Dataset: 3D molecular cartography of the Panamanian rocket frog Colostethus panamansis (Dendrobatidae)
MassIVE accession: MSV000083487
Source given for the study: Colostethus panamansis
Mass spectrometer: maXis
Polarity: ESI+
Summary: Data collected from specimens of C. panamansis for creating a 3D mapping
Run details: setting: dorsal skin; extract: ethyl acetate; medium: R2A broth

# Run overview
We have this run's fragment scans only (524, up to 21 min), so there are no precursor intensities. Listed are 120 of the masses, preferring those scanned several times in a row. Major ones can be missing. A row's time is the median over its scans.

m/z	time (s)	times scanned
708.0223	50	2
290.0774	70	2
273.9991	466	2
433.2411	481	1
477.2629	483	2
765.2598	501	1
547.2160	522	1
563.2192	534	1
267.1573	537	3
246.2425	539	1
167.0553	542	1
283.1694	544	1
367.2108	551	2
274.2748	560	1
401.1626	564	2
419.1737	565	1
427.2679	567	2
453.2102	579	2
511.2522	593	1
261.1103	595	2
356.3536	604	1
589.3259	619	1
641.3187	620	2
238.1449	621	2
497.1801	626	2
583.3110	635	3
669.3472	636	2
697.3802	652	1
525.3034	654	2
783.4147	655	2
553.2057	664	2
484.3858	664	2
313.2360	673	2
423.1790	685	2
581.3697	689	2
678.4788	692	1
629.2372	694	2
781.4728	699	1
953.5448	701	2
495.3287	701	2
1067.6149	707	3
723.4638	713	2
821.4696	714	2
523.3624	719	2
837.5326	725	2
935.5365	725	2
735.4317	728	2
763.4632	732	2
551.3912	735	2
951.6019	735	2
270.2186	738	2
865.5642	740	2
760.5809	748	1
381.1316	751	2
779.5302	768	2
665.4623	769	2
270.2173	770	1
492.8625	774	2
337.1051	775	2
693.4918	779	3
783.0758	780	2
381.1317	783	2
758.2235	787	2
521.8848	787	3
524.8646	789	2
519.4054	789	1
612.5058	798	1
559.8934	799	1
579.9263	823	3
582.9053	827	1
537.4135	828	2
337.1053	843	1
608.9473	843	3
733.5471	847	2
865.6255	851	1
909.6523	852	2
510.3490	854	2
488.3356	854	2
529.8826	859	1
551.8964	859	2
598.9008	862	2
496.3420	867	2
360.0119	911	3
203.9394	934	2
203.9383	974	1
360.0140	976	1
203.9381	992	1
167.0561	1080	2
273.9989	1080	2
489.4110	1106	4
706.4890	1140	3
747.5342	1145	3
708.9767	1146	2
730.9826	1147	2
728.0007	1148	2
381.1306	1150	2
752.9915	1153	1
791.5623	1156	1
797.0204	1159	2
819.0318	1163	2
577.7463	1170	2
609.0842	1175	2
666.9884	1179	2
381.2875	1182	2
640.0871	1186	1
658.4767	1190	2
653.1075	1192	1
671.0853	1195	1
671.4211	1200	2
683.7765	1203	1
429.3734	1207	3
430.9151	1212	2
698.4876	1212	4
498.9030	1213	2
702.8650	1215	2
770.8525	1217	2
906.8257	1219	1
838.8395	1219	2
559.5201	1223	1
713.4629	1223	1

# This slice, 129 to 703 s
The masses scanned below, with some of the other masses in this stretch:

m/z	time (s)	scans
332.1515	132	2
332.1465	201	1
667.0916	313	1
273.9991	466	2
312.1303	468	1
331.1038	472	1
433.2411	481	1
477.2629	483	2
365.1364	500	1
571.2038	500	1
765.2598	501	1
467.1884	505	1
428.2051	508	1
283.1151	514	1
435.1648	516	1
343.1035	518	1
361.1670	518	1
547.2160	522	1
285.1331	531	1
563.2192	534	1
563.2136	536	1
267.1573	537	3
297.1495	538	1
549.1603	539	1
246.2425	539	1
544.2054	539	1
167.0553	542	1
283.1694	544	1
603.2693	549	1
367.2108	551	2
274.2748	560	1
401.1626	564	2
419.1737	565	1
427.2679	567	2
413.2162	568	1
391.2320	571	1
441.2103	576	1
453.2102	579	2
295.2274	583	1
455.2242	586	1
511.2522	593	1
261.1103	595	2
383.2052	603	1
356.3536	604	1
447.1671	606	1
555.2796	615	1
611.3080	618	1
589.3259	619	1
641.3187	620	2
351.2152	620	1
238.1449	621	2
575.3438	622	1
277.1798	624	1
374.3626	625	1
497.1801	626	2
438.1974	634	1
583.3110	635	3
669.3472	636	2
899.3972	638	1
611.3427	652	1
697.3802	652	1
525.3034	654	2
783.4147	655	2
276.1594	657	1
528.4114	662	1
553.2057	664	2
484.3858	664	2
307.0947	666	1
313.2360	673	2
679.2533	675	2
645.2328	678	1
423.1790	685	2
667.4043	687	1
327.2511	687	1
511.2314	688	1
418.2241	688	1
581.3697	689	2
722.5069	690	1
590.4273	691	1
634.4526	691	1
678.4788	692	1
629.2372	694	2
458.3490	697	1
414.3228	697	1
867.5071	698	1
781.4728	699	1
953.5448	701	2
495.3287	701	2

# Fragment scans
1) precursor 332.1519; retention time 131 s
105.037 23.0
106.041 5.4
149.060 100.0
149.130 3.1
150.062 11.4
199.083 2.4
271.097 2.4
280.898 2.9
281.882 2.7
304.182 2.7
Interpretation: [M+NH4]+ of C18H18O5; best candidate, uncertain: Diethylene glycol dibenzoate, O=C(OCCOCCOC(=O)c1ccccc1)c1ccccc1. Class: Benzene and substituted derivatives.
Ranked candidates for C18H18O5 [M+NH4]+: 0.55 Diethylene glycol dibenzoate, O=C(OCCOCCOC(=O)c1ccccc1)c1ccccc1; 0.45 none of these
Fragment ions: 149.060: C9H9O2+ (loss of C9H13NO3)

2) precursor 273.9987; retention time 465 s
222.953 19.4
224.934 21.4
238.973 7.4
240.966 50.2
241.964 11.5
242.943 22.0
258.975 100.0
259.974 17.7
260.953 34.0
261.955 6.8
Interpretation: Reads as inorganic or metal-containing ion.

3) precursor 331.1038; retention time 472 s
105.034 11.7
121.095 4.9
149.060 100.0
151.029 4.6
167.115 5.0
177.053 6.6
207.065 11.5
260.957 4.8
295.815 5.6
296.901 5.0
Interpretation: Tentative formulas, best first: C15H15N4O5+, score 0.17.

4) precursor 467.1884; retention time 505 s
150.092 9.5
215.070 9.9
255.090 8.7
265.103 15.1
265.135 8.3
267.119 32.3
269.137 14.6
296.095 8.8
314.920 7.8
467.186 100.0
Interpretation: Composition C21H32NaO10+; not identified further. This ion alone may not settle the call.

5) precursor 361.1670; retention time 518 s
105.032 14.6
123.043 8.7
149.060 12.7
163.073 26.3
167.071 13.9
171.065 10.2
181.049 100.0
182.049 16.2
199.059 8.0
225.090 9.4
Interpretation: Tentative composition C20H25O6+.
Fragment ions: 105.032: C7H5O+; 123.043: C7H7O2+; 149.060: C9H9O2+; 167.071: C9H11O3+ (loss of C11H14O3); 171.065: C8H11O4+ (loss of C12H14O2); 181.049: C9H9O4+ (loss of C11H16O2); 199.059: C9H11O5+ (loss of C11H14O); 225.090: C15H13O2+ (loss of C5H12O4)

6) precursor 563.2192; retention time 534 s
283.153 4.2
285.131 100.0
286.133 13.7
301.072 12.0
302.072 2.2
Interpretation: Tentative formulas, best first: C22H35N4O13+, score 0.12.

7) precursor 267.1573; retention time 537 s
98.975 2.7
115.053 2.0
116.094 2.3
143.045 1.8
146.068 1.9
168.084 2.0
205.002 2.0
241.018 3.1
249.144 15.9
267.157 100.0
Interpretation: Tentative composition C15H23O4+. A better scan would help confirm this.

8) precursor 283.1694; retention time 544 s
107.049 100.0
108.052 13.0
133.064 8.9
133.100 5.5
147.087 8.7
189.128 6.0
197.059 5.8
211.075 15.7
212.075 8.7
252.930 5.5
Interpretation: Ion C19H23O2+, likely [M+H]+ of C19H22O2; structure open.
Fragment ions: 107.049: C7H7O+ (loss of C12H16O); 133.064: C9H9O+ (loss of C10H14O); 133.100: C10H13+ (loss of C9H10O2); 189.128: C13H17O+ (loss of C6H6O); 197.059: C13H9O2+ (loss of C6H14); 211.075: C14H11O2+ (loss of C5H12)

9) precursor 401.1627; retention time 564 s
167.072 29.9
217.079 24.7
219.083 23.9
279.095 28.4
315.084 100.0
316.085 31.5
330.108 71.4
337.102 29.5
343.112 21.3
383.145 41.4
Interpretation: Tentative composition C22H25O7+. A better scan would help confirm this. Some main peaks are unassigned, so the spectrum may be mixed.

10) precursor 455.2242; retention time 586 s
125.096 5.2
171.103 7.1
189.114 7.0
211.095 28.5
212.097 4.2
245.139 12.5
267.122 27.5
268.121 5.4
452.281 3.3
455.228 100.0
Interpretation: Tentative composition C21H36NaO9+.
Fragment ions: 125.096: C8H13O+; 171.103: C9H15O3+; 189.114: C9H17O4+; 245.139: C12H21O5+; 455.228: C21H36NaO9+ (precursor)

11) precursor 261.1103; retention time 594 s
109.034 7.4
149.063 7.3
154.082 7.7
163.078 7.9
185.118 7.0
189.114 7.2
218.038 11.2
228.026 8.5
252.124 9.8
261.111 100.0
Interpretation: Composition C13H18NaO4+; not identified further. This ion alone may not settle the call.

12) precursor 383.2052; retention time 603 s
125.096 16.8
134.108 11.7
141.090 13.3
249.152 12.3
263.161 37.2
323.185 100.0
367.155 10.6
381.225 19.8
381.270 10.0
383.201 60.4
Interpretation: Mass differences fit C2H4O2 to 323.185. Tentative formulas, best first: C18H32NaO7+, score 0.12.

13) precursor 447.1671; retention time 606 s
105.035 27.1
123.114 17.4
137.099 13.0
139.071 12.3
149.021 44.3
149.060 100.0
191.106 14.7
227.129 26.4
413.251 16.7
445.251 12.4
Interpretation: Composition C23H27O9+; not identified further. This ion alone may not settle the call. Some main peaks are unassigned, so the spectrum may be mixed.

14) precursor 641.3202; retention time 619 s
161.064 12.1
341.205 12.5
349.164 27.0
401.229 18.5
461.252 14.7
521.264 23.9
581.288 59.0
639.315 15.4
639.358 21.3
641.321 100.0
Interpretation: Mass differences fit C6H12O6 to 461.252.

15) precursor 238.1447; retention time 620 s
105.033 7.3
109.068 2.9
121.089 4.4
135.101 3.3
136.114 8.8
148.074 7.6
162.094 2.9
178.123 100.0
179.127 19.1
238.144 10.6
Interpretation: Ion C13H20NO3+, likely [M+H]+ of C13H19NO3; structure open.
Fragment ions: 105.033: C7H5O+ (loss of C6H15NO2); 136.114: C9H14N+ (loss of C4H6O3); 178.123: C11H16NO+ (loss of C2H4O2); 238.144: C13H20NO3+ (precursor)

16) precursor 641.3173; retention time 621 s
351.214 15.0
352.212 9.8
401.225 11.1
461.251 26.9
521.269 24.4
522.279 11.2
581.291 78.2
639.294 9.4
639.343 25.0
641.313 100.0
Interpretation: Mass differences fit C2H4O2 to 581.291, C6H12O6 to 461.251.

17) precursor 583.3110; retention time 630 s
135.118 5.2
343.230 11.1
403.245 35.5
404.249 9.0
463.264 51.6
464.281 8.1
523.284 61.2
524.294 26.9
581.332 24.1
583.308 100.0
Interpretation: Mass differences fit C6H12O6 to 403.245. Low-mass fragments fit 135.118 C10H15+.

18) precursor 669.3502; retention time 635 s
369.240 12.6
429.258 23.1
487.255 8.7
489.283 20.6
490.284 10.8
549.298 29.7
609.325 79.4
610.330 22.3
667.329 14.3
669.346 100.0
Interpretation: Mass differences fit C2H4O2 to 609.325, C6H12O6 to 489.283.

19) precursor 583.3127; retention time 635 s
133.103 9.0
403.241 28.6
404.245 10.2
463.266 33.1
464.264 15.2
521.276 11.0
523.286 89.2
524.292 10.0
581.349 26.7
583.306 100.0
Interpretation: Tentative composition C30H47O11+.
Fragment ions: 133.103: C10H13+; 463.266: C26H39O7+ (loss of C4H8O4); 521.276: C28H41O9+ (loss of C2H6O2); 523.286: C28H43O9+ (loss of C2H4O2); 583.306: C30H47O11+ (precursor)

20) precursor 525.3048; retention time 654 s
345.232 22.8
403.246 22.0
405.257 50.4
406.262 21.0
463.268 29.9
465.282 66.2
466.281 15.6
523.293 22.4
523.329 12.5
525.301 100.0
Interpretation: Mass differences fit C2H4O2 to 465.282.

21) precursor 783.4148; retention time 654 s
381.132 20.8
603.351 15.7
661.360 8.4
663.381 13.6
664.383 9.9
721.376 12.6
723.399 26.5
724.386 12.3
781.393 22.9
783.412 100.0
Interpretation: Mass differences fit C2H4O2 to 723.399, C6H12O6 to 603.351.

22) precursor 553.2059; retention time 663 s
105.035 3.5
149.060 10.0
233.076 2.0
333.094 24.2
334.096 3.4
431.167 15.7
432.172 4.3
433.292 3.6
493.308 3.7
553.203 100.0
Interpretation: Ion C28H34NaO10+, likely [M+Na]+ of C28H34O10; structure open.
Ranked candidates for C28H34O10 [M+Na]+: 0.07 bis[2-(2-benzoyloxyethoxy)ethyl] hexanedioate, O=C(CCCCC(=O)OCCOCCOC(=O)c1ccccc1)OCCOCCOC(=O)c1ccccc1; 0.04 O=C(CCC(=O)OCCOCCOC(=O)c1ccccc1)OCCCOCCCOC(=O)c1ccccc1 (in silico); 0.89 none of these
Fragment ions: 105.035: C7H5O+; 149.060: C9H9O2+; 233.076: C11H14NaO4+; 553.203: C28H34NaO10+ (precursor)

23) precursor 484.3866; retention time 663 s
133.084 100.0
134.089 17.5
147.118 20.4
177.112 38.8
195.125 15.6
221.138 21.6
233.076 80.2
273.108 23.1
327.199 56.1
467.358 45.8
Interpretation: Mass differences fit NH3 to 467.358.

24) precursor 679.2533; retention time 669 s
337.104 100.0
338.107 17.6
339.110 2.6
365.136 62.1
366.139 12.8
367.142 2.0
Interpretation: Tentative formulas, best first: C40H39O10+, score 0.14.

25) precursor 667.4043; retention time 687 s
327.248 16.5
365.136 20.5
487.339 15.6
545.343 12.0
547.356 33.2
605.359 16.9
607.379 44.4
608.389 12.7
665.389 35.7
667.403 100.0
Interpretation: Mass differences fit C2H4O2 to 607.379, C6H12O6 to 487.339.

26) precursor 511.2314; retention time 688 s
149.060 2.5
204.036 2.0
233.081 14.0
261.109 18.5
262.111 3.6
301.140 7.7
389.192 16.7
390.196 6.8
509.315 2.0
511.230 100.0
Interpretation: Tentative composition C27H36NaO8+.
Fragment ions: 149.060: C9H9O2+; 261.109: C13H18NaO4+; 511.230: C27H36NaO8+ (precursor)

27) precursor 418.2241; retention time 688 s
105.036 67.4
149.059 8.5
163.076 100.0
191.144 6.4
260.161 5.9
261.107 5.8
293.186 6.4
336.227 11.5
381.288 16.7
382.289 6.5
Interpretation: Ion C23H32NO6+, likely [M+NH4]+ of C23H28O6; structure open. This ion alone may not settle the call.
Fragment ions: 149.059: C9H9O2+; 163.076: C10H11O2+; 191.144: C13H19O+

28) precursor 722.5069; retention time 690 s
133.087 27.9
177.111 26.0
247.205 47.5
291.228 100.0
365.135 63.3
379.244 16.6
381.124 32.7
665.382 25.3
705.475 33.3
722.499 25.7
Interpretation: Tentative composition C37H72NO12+.

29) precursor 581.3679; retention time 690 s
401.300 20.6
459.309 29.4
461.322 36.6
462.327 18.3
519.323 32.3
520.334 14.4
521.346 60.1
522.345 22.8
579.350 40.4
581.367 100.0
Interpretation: Mass differences fit C2H4O2 to 521.346, C6H12O6 to 401.300.

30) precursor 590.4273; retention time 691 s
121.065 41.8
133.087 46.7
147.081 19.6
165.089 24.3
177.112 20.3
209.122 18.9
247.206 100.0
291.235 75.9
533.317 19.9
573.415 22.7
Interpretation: Tentative composition C31H60NO9+. A better scan would help confirm this.
Ranked candidates for C31H56O9 [M+NH4]+: 0.31 CCCCCCCCCc1ccc(OCCOCCOCCOCCOCCOCCOCCOCCO)cc1; 0.03 CCCCCCCCCc1ccccc1OCCOCCOCCOCCOCCOCCOCCOCCO; 0.66 none of these
Fragment ions: 121.065: C8H9O+; 147.081: C10H11O+; 247.206: C17H27O+; 291.235: C19H31O2+

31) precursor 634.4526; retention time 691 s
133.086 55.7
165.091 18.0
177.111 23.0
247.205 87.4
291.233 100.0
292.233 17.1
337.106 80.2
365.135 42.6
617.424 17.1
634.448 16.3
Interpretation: [M+NH4]+ of C33H60O10, probably Nonoxynol-9, CCCCCCCCCc1ccc(OCCOCCOCCOCCOCCOCCOCCOCCOCCO)cc1.
Ranked candidates for C33H60O10 [M+NH4]+: 0.77 Nonoxynol-9, CCCCCCCCCc1ccc(OCCOCCOCCOCCOCCOCCOCCOCCOCCO)cc1; 0.06 CCC(C)CCC(CC)c1ccc(OCCOCCOCCOCCOCCOCCOCCOCCOCCO)cc1; 0.06 CCC(C)CC(C)(CC)c1ccc(OCCOCCOCCOCCOCCOCCOCCOCCOCCO)cc1; 0.04 CCCCCCCCCc1ccccc1OCCOCCOCCOCCOCCOCCOCCOCCOCCO; 0.07 none of these
Fragment ions: 133.086: C6H13O3+ (piece *CCOCCOCCO); 165.091: C10H13O2+; 177.111: C8H17O4+ (piece *CCOCCOCCOCCO); 247.205: C17H27O+ (piece *CCOc1ccc(CCCCCCCCC)cc1); 291.233: C19H31O2+ (piece *CCOCCOc1ccc(CCCCCCCCC)cc1); 617.424: C33H61O10+ (loss of NH3); 634.448: C33H64NO10+ (precursor)

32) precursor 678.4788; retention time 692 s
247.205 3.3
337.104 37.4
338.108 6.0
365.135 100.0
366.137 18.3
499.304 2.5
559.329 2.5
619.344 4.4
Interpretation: Tentative composition C35H68NO11+. A better scan would help confirm this.

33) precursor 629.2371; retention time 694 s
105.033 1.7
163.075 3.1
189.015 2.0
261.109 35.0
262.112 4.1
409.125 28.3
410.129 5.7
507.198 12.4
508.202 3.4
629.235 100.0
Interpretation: Tentative composition C34H38NaO10+.
Fragment ions: 105.033: C7H5O+; 163.075: C10H11O2+; 189.015: C8H6NaO4+; 629.235: C34H38NaO10+ (precursor)

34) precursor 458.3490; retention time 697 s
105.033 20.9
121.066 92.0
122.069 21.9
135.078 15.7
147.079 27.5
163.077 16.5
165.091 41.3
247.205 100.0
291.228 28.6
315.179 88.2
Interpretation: Tentative composition C25H48NO6+.
Ranked candidates for C25H44O6 [M+NH4]+: 0.27 CCCCCCCCCc1ccc(OCCOCCOCCOCCOCCO)cc1; 0.73 none of these
Fragment ions: 105.033: C7H5O+; 121.066: C8H9O+; 163.077: C10H11O2+; 165.091: C10H13O2+; 247.205: C17H27O+; 315.179: C16H27O6+ (loss of C9H21N)

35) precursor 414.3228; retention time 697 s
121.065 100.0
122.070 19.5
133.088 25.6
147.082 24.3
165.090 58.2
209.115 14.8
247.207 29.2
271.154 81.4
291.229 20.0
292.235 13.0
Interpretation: Tentative composition C23H44NO5+.
Fragment ions: 121.065: C8H9O+; 147.082: C10H11O+; 165.090: C10H13O2+; 209.115: C12H17O3+; 271.154: C14H23O5+ (loss of C9H21N)

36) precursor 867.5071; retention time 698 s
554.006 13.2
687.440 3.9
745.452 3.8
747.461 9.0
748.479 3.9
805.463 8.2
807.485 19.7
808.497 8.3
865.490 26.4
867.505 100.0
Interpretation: Mass differences fit C2H4O2 to 807.485, C6H12O6 to 687.440.

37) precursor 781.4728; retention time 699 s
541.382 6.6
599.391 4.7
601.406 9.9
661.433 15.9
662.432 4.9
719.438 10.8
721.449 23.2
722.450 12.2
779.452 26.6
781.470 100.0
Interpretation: Mass differences fit C2H4O2 to 721.449, C6H12O6 to 601.406.

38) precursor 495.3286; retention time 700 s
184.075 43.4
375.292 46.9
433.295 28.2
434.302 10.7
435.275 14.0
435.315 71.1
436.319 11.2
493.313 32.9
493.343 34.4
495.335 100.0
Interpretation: Unassigned.

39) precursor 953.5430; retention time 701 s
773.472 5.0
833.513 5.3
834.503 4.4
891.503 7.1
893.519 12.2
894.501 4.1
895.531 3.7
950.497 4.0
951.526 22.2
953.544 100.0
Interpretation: Mass differences fit C2H4O2 to 893.519, C6H12O6 to 773.472.

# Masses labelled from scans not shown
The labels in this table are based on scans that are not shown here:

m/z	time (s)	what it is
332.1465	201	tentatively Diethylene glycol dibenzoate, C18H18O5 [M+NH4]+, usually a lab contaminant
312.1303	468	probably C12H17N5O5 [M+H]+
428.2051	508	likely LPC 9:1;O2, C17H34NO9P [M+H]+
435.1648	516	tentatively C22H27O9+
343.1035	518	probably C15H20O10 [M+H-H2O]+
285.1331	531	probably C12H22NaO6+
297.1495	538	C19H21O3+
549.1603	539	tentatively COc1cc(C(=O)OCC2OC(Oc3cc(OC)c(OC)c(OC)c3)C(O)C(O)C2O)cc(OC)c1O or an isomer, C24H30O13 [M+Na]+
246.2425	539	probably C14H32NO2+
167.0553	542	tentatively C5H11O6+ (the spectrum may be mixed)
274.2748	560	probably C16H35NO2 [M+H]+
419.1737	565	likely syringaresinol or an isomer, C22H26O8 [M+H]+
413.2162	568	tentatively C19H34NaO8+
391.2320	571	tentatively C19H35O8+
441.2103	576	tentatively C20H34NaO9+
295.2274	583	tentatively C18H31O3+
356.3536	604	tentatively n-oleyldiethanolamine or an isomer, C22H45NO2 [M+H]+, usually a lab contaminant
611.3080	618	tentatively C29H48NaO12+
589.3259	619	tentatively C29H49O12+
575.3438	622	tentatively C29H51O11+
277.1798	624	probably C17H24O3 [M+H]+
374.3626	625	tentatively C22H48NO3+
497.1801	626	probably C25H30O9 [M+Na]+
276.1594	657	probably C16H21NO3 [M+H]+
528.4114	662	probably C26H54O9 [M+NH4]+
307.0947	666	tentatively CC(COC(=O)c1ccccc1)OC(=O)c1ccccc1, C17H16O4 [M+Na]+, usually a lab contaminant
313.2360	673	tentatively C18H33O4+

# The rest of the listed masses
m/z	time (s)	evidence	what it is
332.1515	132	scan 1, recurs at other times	tentatively Diethylene glycol dibenzoate, C18H18O5 [M+NH4]+, usually a lab contaminant (perhaps background, or a peak's tail)
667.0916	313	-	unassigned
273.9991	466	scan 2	probably an inorganic or metal-containing ion
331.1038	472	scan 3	unassigned
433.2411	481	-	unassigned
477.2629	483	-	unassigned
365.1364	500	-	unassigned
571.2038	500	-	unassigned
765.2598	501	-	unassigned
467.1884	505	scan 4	probably C21H32NaO10+
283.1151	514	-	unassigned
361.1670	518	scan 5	tentatively C20H25O6+
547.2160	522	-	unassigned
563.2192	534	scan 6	unassigned
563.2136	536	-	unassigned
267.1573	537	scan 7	tentatively C15H23O4+
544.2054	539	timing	probably [M+NH4]+ of the molecule that gives 549.1603 (C24H30O13)
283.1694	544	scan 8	probably C19H22O2 [M+H]+
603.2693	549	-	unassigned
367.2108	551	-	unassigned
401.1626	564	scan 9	tentatively C22H25O7+ (the spectrum may be mixed)
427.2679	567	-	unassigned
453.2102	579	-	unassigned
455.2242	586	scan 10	tentatively C21H36NaO9+
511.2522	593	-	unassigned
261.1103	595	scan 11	probably C13H18NaO4+
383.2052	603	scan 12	unassigned
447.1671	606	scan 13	probably C23H27O9+ (the spectrum may be mixed)
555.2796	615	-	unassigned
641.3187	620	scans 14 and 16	unassigned
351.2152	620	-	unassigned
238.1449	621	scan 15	probably C13H19NO3 [M+H]+
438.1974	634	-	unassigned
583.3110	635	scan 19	tentatively C30H47O11+
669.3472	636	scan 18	unassigned
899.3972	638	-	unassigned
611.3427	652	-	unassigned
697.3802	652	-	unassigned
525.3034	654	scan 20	unassigned
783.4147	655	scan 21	unassigned
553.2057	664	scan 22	probably C28H34O10 [M+Na]+
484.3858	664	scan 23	unassigned
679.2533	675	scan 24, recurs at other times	unassigned (perhaps background, or a peak's tail)
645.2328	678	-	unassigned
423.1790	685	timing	probably [M+Na]+ of the molecule that gives 418.2241 (C23H28O6)
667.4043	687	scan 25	unassigned
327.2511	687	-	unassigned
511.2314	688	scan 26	tentatively C27H36NaO8+
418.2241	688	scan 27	probably C23H28O6 [M+NH4]+
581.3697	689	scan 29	unassigned
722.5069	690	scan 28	tentatively C37H72NO12+
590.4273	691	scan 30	tentatively C31H60NO9+
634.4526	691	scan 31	likely Nonoxynol-9, C33H60O10 [M+NH4]+, usually a lab contaminant
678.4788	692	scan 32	tentatively C35H68NO11+
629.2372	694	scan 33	tentatively C34H38NaO10+
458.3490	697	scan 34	tentatively C25H48NO6+
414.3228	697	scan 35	tentatively C23H44NO5+
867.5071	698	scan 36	unassigned
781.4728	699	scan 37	unassigned
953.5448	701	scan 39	unassigned
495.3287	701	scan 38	unassigned

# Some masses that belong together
- At 539 s, 2 masses probably come from one molecule, tentatively COc1cc(C(=O)OCC2OC(Oc3cc(OC)c(OC)c(OC)c3)C(O)C(O)C2O)cc(OC)c1O or an isomer (C24H30O13): 549.1603 [M+Na]+ and 544.2054 [M+NH4]+.
- At 688 s, 2 masses probably come from one molecule, C23H28O6: 418.2241 [M+NH4]+ and 423.1790 [M+Na]+.